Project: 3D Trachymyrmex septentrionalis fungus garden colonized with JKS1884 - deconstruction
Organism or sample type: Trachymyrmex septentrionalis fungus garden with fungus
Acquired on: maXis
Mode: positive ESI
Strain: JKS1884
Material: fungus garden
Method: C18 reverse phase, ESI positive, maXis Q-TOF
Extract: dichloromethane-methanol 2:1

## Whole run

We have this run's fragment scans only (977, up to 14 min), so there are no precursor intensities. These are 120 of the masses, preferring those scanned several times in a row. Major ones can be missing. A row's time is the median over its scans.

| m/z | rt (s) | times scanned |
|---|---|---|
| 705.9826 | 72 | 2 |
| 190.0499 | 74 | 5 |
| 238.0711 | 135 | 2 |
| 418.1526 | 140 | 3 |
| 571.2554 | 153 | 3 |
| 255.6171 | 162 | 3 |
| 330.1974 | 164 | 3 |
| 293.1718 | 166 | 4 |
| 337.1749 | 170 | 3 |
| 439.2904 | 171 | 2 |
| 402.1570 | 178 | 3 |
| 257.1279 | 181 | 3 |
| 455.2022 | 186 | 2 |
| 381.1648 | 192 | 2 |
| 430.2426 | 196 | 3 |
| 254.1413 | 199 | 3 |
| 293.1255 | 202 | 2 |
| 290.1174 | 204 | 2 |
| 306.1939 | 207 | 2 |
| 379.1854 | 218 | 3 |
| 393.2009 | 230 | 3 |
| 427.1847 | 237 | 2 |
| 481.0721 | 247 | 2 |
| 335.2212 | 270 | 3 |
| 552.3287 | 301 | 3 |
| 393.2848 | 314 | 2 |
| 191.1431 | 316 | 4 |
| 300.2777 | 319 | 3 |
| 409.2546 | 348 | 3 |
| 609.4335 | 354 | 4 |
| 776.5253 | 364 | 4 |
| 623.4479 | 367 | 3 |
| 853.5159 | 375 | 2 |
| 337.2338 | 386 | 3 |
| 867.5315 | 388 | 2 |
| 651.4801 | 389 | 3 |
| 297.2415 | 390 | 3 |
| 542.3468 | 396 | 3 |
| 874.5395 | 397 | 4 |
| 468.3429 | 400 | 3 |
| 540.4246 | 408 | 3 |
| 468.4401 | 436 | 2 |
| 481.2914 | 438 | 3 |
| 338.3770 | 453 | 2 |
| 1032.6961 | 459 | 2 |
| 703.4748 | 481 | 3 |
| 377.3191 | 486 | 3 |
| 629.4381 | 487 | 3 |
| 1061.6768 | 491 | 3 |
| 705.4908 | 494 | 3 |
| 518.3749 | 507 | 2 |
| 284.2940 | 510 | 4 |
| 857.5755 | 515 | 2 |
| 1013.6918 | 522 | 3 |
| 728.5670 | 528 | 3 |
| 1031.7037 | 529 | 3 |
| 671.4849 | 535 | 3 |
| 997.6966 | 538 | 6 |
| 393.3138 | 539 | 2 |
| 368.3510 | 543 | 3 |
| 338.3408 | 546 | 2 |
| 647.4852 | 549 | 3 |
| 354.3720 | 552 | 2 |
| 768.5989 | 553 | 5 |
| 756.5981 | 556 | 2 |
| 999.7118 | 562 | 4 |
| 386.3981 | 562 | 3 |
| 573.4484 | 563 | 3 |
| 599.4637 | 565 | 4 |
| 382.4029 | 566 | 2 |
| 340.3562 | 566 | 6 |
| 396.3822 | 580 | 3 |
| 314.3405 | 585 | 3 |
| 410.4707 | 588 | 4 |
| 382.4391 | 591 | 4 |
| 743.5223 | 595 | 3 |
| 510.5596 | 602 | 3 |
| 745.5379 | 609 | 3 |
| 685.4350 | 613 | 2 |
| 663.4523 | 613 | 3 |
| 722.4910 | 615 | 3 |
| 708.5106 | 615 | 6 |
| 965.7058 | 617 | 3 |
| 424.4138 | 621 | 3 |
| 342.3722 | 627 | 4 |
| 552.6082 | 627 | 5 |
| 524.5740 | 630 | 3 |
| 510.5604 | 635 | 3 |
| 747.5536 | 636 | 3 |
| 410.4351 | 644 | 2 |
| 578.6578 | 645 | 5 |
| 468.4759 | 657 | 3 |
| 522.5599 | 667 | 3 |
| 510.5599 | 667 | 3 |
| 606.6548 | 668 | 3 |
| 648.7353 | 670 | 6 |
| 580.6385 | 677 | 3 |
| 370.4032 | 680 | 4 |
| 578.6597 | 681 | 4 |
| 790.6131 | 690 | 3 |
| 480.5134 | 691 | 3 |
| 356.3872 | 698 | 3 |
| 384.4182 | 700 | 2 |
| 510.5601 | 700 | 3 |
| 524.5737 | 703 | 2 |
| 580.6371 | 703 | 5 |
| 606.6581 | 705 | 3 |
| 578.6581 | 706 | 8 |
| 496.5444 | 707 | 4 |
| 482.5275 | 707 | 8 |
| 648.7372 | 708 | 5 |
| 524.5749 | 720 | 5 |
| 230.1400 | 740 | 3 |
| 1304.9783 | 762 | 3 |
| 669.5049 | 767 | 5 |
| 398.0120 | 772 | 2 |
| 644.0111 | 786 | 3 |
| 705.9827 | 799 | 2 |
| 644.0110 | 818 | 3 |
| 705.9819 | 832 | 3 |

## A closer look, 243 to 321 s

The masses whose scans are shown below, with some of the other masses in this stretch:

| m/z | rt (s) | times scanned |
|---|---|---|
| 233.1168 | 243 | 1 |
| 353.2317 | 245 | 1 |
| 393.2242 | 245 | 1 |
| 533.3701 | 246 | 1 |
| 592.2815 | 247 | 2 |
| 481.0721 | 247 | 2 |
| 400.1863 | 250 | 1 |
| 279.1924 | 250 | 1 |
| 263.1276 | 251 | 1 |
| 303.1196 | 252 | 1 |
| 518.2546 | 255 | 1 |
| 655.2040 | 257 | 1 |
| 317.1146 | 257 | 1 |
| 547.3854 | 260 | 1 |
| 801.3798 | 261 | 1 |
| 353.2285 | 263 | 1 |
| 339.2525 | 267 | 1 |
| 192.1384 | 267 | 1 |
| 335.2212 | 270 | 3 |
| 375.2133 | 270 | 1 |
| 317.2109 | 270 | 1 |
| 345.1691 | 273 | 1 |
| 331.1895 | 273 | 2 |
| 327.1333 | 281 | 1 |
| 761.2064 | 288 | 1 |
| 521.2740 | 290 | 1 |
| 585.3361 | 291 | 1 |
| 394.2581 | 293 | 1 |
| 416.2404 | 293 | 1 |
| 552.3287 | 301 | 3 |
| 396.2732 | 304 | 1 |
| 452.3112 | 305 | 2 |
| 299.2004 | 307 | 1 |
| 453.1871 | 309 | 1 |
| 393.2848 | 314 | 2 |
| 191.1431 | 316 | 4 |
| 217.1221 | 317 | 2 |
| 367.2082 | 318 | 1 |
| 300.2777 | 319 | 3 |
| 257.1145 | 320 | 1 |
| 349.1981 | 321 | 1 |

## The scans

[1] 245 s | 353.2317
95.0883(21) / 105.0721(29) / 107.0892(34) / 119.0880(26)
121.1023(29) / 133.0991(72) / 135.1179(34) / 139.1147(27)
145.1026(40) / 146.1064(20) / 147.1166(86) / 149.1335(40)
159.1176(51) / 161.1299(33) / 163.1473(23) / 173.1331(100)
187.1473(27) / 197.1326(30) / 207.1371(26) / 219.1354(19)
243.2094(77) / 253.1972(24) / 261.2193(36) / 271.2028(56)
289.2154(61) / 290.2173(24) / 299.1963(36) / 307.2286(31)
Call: Ion formula C20H33O5+; adduct and structure open. This scan alone may not settle the call.

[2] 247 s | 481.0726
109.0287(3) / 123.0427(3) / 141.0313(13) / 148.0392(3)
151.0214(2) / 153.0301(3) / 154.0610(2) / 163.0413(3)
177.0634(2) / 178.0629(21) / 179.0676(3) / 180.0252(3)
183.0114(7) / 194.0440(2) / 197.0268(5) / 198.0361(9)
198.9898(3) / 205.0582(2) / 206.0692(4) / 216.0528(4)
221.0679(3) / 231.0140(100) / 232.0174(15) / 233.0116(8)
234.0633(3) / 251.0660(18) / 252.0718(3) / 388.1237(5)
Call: Likely formula C20H20N2O8S2 ([M+H]+, ion C20H21N2O8S2+).
Structure candidates for C20H20N2O8S2 [M+H]+, most likely first:
  Gliovirin, COc1ccc(C2SSC34CC56OC5C=CC(O)C6ON3C(=O)C2NC4=O)c(O)c1OC (0.18)
  COc1ccc(C2SC3NC(=O)C4(CC56OC5C=CC(O)C6ON4C3=O)S2)c(O)c1OC (0.06)
  other (0.76)
Peak assignments:
  178.0629 C10H10O3+•
  183.0114 C8H7O3S+
  197.0268 C9H9O3S+
  233.0116 C8H9O6S+

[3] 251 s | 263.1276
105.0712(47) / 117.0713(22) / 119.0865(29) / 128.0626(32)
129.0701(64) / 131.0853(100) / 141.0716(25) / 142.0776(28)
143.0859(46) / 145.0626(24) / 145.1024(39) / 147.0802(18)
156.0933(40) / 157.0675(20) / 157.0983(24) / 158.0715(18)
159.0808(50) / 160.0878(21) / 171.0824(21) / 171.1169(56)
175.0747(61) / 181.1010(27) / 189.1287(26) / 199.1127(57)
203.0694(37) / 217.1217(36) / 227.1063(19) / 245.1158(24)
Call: Ion formula C15H19O4+; adduct and structure open.
Peak assignments:
  119.0865 C9H11+
  128.0626 C10H8+•
  129.0701 C10H9+
  131.0853 C10H11+
  142.0776 C11H10+•
  143.0859 C11H11+
  145.1024 C11H13+
  147.0802 C10H11O+
  156.0933 C12H12+•
  159.0808 C11H11O+
  160.0878 C11H12O+•
  171.1169 C13H15+
  175.0747 C11H11O2+
  181.1010 C14H13+
  189.1287 C13H17O+
  199.1127 C14H15O+
  203.0694 C12H11O3+
  217.1217 C14H17O2+
  227.1063 C15H15O2+

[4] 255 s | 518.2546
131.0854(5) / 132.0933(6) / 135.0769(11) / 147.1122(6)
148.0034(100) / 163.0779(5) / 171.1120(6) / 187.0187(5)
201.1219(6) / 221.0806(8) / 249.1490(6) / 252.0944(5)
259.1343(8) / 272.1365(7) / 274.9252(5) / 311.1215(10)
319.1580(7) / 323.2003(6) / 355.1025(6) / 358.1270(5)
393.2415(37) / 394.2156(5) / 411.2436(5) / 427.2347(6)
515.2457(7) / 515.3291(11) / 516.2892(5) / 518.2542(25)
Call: Ion formula C26H41NNaO6S+; adduct and structure open. Class: Steroids and steroid derivatives.
Peak assignments:
  131.0854 C10H11+
  221.0806 C12H13O4+
  249.1490 C15H21O3+
  319.1580 C15H27O5S+
  358.1270 C17H21NNaO6+
  393.2415 C24H34NaO3+
  518.2542 C26H41NNaO6S+ precursor

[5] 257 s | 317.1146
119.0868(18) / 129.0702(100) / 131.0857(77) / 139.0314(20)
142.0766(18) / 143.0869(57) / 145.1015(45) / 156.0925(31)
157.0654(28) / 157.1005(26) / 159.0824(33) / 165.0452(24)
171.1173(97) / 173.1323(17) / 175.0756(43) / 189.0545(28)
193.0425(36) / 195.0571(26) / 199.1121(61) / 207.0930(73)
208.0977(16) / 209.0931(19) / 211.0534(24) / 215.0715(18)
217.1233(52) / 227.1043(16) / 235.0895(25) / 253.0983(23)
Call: Formula C15H21ClO5, ion [M+H]+. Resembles Heptelidic acid chlorohydrin (CC(C)C1CCC(O)(CCl)C2C(=O)OCC(C(=O)O)=CC12) but not peak for peak; possibly an isomer. Belongs to Lipids and lipid-like molecules > Prenol lipids.
Peak assignments:
  129.0702 C10H9+
  131.0857 C10H11+
  139.0314 C8H8Cl+
  145.1015 C11H13+
  157.0654 C11H9O+
  157.1005 C12H13+
  171.1173 C13H15+
  173.1323 C13H17+
  195.0571 C11H12ClO+
  199.1121 C14H15O+
  207.0930 C13H16Cl+
  209.0931 C9H18ClO3+
  211.0534 C11H12ClO2+
  217.1233 C14H17O2+
  235.0895 C14H16ClO+
  253.0983 C14H18ClO2+

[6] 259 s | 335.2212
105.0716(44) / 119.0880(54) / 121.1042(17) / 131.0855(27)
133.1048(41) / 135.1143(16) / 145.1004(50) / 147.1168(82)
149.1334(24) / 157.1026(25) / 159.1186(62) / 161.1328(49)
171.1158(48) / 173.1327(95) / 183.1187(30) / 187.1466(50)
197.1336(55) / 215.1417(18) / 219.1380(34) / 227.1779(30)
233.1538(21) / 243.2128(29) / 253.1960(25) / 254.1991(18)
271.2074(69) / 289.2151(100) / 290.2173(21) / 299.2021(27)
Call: Ion formula C20H31O4+; adduct and structure open.

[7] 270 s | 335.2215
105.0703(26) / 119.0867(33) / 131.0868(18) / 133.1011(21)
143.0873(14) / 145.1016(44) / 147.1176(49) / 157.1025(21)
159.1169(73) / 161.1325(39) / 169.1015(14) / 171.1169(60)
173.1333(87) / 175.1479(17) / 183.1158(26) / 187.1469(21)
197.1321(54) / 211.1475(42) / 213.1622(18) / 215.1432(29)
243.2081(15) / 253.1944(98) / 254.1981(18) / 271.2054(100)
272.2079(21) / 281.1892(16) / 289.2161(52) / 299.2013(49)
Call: Likely formula C20H30O4 ([M+H]+, ion C20H31O4+).
Peak assignments:
  105.0703 C8H9+
  119.0867 C9H11+
  133.1011 C10H13+
  145.1016 C11H13+
  147.1176 C11H15+
  159.1169 C12H15+
  161.1325 C12H17+
  169.1015 C13H13+
  171.1169 C13H15+
  173.1333 C13H17+
  175.1479 C13H19+
  215.1432 C15H19O+
  253.1944 C19H25+
  271.2054 C19H27O+
  281.1892 C20H25O+
  289.2161 C19H29O2+
  299.2013 C20H27O2+

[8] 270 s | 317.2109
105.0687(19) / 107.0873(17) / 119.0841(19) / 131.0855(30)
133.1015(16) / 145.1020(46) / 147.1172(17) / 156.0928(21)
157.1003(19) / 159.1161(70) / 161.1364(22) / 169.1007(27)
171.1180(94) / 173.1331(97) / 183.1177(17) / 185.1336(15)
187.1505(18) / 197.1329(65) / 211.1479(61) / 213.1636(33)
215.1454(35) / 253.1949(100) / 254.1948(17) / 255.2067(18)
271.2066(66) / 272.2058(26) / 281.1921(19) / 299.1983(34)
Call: Appears at about the same time as scan 7, and the two masses fit one molecule, C20H30O4, as [M+H]+ there and [M+H-H2O]+ here. That would make the ion C20H29O3+.
Peak assignments:
  131.0855 C10H11+
  133.1015 C10H13+
  145.1020 C11H13+
  147.1172 C11H15+
  156.0928 C12H12+•
  159.1161 C12H15+
  169.1007 C13H13+
  171.1180 C13H15+
  173.1331 C13H17+
  183.1177 C14H15+
  185.1336 C14H17+
  197.1329 C15H17+
  211.1479 C16H19+
  213.1636 C16H21+
  253.1949 C19H25+
  271.2066 C19H27O+
  281.1921 C20H25O+

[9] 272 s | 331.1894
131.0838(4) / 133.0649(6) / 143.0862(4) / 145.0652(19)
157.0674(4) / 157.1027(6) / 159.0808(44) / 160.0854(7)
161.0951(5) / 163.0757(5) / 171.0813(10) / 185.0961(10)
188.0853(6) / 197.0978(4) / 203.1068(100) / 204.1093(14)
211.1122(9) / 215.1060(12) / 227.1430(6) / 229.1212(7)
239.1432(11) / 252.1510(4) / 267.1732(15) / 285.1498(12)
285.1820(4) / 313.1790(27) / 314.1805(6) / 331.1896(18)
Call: Ion formula C20H27O4+; adduct and structure open. Class: Prenol lipids.
Peak assignments:
  133.0649 C9H9O+
  145.0652 C10H9O+
  159.0808 C11H11O+
  163.0757 C10H11O2+
  171.0813 C12H11O+
  185.0961 C13H13O+
  203.1068 C13H15O2+
  211.1122 C15H15O+
  215.1060 C14H15O2+
  227.1430 C16H19O+
  239.1432 C17H19O+
  267.1732 C19H23O+
  285.1498 C18H21O3+
  313.1790 C20H25O3+
  331.1896 C20H27O4+ precursor

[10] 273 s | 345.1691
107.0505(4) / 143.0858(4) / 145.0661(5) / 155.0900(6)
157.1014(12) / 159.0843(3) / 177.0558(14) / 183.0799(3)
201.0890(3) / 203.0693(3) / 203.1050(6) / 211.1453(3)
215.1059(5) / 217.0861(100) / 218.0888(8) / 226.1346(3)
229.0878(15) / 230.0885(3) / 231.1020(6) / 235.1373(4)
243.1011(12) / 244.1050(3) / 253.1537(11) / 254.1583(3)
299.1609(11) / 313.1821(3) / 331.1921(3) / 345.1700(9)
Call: Likely formula C20H24O5 ([M+H]+, ion C20H25O5+).
Structure candidates for C20H24O5 [M+H]+, most likely first:
  CC(C(=O)O)c1ccc2c(c1)C(=O)CC1C(C)(C(=O)O)CCCC21C (in silico) (0.19)
  CC1(C(=O)O)CCCC2(C)C3=C(CCC12)C(=O)C1=C(CC3)C(=O)OC1 (0.05)
  other (0.76)
Peak assignments:
  143.0858 C11H11+
  157.1014 C12H13+
  177.0558 C10H9O3+
  215.1059 C14H15O2+
  217.0861 C13H13O3+
  231.1020 C14H15O3+
  243.1011 C15H15O3+
  345.1700 C20H25O5+ precursor

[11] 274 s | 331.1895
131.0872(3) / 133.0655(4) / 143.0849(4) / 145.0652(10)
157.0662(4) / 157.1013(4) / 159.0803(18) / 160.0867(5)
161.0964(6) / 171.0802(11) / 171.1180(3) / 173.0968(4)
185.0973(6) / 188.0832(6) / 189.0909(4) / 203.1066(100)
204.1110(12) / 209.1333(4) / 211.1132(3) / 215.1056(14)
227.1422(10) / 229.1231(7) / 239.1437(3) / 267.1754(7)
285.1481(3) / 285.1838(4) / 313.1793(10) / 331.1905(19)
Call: Likely 15-Hydroxy-7-oxodehydroabietic acid, CC(C)(O)c1ccc2c(c1)C(=O)CC1C(C)(C(=O)O)CCCC21C or a close isomer (C20H26O4, [M+H]+). Class: Prenol lipids.
Structure candidates for C20H26O4 [M+H]+, most likely first:
  15-Hydroxy-7-oxodehydroabietic acid, CC(C)(O)c1ccc2c(c1)C(=O)CC1C(C)(C(=O)O)CCCC21C (0.32)
  other (0.68)
Peak assignments:
  145.0652 C10H9O+
  157.1013 C12H13+
  159.0803 C11H11O+
  161.0964 C11H13O+
  171.0802 C12H11O+
  185.0973 C13H13O+
  189.0909 C12H13O2+
  203.1066 C13H15O2+
  227.1422 C16H19O+
  229.1231 C15H17O2+
  267.1754 C19H23O+
  285.1838 C19H25O2+
  313.1793 C20H25O3+
  331.1905 C20H27O4+ precursor

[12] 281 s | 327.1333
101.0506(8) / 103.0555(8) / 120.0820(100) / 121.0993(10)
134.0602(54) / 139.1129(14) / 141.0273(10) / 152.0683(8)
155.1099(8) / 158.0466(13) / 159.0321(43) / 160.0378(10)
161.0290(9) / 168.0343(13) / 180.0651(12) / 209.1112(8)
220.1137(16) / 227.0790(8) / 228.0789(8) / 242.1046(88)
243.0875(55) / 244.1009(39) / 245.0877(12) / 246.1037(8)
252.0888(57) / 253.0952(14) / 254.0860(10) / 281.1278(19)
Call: Ion formula probably C18H19N2O4+.
Peak assignments:
  134.0602 C8H8NO+
  159.0321 C9H5NO2+•
  180.0651 C9H10NO3+
  220.1137 C16H14N+
  242.1046 C14H14N2O2+•
  244.1009 C17H12N2+•
  252.0888 C15H12N2O2+•
  281.1278 C17H17N2O2+

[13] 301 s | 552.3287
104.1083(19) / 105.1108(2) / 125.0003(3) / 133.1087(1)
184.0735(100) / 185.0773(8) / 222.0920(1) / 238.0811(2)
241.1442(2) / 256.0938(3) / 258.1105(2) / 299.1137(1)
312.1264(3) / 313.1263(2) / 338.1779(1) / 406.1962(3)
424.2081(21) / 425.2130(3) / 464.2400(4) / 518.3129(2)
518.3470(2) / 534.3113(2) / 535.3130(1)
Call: Tentatively the lipid LPC 18:2;O2 (C26H50NO9P, [M+H]+).
Peak assignments:
  184.0735 C5H15NO4P+
  424.2081 C18H35NO8P+

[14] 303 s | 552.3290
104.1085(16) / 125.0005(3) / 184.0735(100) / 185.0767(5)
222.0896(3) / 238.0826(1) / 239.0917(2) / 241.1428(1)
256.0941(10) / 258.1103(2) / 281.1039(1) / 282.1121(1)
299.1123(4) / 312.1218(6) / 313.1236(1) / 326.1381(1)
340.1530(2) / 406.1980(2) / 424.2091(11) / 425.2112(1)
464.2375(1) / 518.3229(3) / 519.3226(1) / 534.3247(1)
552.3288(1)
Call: Tentatively the lipid LPC 18:2;O2 (C26H50NO9P, [M+H]+).
Peak assignments:
  184.0735 C5H15NO4P+
  256.0941 C8H19NO6P+
  312.1218 C11H23NO7P+
  424.2091 C18H35NO8P+
  552.3288 C26H51NO9P+ precursor

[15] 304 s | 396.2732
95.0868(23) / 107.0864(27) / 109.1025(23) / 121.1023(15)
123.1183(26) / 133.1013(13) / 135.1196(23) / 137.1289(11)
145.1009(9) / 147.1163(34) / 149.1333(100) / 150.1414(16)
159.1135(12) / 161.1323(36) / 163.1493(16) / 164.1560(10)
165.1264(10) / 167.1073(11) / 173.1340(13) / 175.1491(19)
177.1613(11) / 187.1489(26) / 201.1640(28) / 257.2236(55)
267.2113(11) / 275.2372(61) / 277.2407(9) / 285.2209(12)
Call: Ion formula C22H38NO5+; adduct and structure open.
Peak assignments:
  107.0864 C8H11+
  121.1023 C9H13+
  133.1013 C10H13+
  145.1009 C11H13+
  147.1163 C11H15+
  149.1333 C11H17+
  161.1323 C12H17+
  163.1493 C12H19+
  167.1073 C10H15O2+
  175.1491 C13H19+
  187.1489 C14H19+
  201.1640 C15H21+
  267.2113 C20H27+
  275.2372 C19H31O+
  285.2209 C20H29O+

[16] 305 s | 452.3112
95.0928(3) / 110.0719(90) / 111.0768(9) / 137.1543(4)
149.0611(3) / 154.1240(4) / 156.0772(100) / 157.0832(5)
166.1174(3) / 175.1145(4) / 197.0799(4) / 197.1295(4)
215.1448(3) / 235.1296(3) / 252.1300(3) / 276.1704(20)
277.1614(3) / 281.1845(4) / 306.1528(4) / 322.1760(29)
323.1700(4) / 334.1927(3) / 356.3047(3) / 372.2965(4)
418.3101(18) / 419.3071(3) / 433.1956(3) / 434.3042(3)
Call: Likely formula C24H41N3O5 ([M+H]+, ion C24H42N3O5+). Class: Carboxylic acids and derivatives.
Structure candidates for C24H41N3O5 [M+H]+, most likely first:
  O=C(O)CCCCCCCCCCCCCCCCC(=O)NC(Cc1cnc[nH]1)C(=O)O (in silico) (0.11)
  other (0.89)
Peak assignments:
  110.0719 C5H8N3+
  156.0772 C6H10N3O2+
  276.1704 C15H22N3O2+
  322.1760 C16H24N3O4+

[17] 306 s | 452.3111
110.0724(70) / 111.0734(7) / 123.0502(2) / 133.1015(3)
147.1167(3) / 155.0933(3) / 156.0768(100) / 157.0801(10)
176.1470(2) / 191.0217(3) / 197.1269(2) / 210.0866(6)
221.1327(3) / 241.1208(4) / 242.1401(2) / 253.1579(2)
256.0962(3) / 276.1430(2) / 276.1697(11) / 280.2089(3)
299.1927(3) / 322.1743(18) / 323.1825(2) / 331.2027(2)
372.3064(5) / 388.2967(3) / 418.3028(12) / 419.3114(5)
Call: Likely formula C24H41N3O5 ([M+H]+, ion C24H42N3O5+).
Structure candidates for C24H41N3O5 [M+H]+, most likely first:
  CCCCCCCCOC(=O)CCCCCCCCC(=O)NC(Cc1cnc[nH]1)C(=O)O (in silico) (0.15)
  O=C(O)CCCCCCCCCCCCCCCCC(=O)NC(Cc1cnc[nH]1)C(=O)O (in silico) (0.04)
  other (0.81)
Peak assignments:
  156.0768 C6H10N3O2+
  210.0866 C9H12N3O3+
  276.1697 C15H22N3O2+

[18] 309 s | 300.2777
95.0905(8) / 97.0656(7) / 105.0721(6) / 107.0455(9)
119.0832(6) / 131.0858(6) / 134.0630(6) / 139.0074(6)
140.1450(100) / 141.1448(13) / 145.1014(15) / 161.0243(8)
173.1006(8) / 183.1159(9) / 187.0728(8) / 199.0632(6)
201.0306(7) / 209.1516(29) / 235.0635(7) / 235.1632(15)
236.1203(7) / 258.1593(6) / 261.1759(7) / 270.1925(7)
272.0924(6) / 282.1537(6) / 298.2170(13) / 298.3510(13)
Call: Fragments with one fitting formula: 97.0656 C6H9O+.

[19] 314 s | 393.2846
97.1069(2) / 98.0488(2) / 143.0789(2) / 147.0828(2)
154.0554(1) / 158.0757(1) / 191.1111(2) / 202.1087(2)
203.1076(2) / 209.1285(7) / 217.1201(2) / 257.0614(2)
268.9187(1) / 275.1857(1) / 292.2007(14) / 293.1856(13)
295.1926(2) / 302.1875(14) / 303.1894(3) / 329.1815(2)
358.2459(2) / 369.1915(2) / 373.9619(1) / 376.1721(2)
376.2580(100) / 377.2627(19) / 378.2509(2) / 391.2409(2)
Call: [M+NH4]+ of C21H33N3O3; best candidate, uncertain: CC(C)(C)C(=O)Nc1cc(NC(=O)C(C)(C)C)cc(NC(=O)C(C)(C)C)c1.
Structure candidates for C21H33N3O3 [M+NH4]+, most likely first:
  CC(C)(C)C(=O)Nc1cc(NC(=O)C(C)(C)C)cc(NC(=O)C(C)(C)C)c1 (0.65)
  N-[3,5-bis(2-methylbutanoylamino)phenyl]-2-methylbutanamide, CCC(C)C(=O)Nc1cc(NC(=O)C(C)CC)cc(NC(=O)C(C)CC)c1 (0.05)
  other (0.30)
Peak assignments:
  209.1285 C11H17N2O2+
  292.2007 C16H26N3O2+
  293.1856 C16H25N2O3+
  302.1875 C19H26O3+•
  376.2580 C21H34N3O3+

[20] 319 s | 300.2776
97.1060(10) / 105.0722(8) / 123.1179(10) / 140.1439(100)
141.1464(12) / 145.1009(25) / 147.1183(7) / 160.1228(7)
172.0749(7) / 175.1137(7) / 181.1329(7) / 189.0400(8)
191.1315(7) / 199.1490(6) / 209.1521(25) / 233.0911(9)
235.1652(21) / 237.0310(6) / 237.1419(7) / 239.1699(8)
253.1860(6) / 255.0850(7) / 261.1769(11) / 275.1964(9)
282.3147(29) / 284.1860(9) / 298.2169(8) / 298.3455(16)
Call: No annotation.

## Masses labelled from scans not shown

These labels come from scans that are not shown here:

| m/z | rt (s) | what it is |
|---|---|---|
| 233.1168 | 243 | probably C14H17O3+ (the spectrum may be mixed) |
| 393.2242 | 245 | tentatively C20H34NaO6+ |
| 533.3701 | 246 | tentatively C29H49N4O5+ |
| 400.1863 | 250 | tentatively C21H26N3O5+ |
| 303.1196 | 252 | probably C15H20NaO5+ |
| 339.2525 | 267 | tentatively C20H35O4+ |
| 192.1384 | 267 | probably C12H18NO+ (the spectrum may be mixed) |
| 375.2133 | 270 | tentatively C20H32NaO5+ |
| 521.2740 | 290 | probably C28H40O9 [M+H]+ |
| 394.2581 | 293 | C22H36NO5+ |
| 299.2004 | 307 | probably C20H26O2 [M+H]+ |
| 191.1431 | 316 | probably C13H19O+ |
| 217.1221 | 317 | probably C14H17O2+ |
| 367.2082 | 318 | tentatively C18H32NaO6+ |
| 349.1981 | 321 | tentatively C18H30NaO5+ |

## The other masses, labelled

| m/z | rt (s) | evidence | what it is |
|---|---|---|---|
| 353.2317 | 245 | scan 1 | probably C20H33O5+ |
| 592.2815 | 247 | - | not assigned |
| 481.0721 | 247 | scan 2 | probably C20H20N2O8S2 [M+H]+ |
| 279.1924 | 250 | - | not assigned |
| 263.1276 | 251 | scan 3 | C15H19O4+ |
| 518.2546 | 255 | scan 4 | C26H41NNaO6S+ |
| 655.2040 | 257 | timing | probably [2M+Na]+ of the molecule that gives 317.1146 (tentatively Heptelidic acid chlorohydrin or an isomer) |
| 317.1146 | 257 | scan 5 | tentatively Heptelidic acid chlorohydrin or an isomer, C15H21ClO5 [M+H]+ |
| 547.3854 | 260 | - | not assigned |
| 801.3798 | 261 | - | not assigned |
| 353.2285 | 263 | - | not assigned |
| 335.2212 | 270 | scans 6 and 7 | probably C20H30O4 [M+H]+ |
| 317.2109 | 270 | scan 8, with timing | probably [M+H-H2O]+ of the molecule that gives 335.2212 (C20H30O4) |
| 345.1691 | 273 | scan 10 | probably C20H24O5 [M+H]+ |
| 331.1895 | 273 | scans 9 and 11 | likely 15-Hydroxy-7-oxodehydroabietic acid or an isomer, C20H26O4 [M+H]+ |
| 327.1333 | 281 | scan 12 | tentatively C18H19N2O4+ |
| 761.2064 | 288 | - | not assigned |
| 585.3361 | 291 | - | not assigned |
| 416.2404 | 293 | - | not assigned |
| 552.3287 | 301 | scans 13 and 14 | tentatively LPC 18:2;O2, C26H50NO9P [M+H]+ |
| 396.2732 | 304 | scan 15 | C22H38NO5+ |
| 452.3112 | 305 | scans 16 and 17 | probably C24H41N3O5 [M+H]+ |
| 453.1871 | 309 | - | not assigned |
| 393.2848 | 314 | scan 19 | tentatively CC(C)(C)C(=O)Nc1cc(NC(=O)C(C)(C)C)cc(NC(=O)C(C)(C)C)c1, C21H33N3O3 [M+NH4]+, usually a lab contaminant |
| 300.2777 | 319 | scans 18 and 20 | not assigned |
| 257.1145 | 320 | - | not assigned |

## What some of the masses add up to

- At 257 s, 2 masses probably come from one molecule, tentatively Heptelidic acid chlorohydrin or an isomer (C15H21ClO5): 317.1146 [M+H]+ and 655.2040 [2M+Na]+.
- At 270 s, 2 masses probably come from one molecule, C20H30O4: 335.2212 [M+H]+ and 317.2109 [M+H-H2O]+.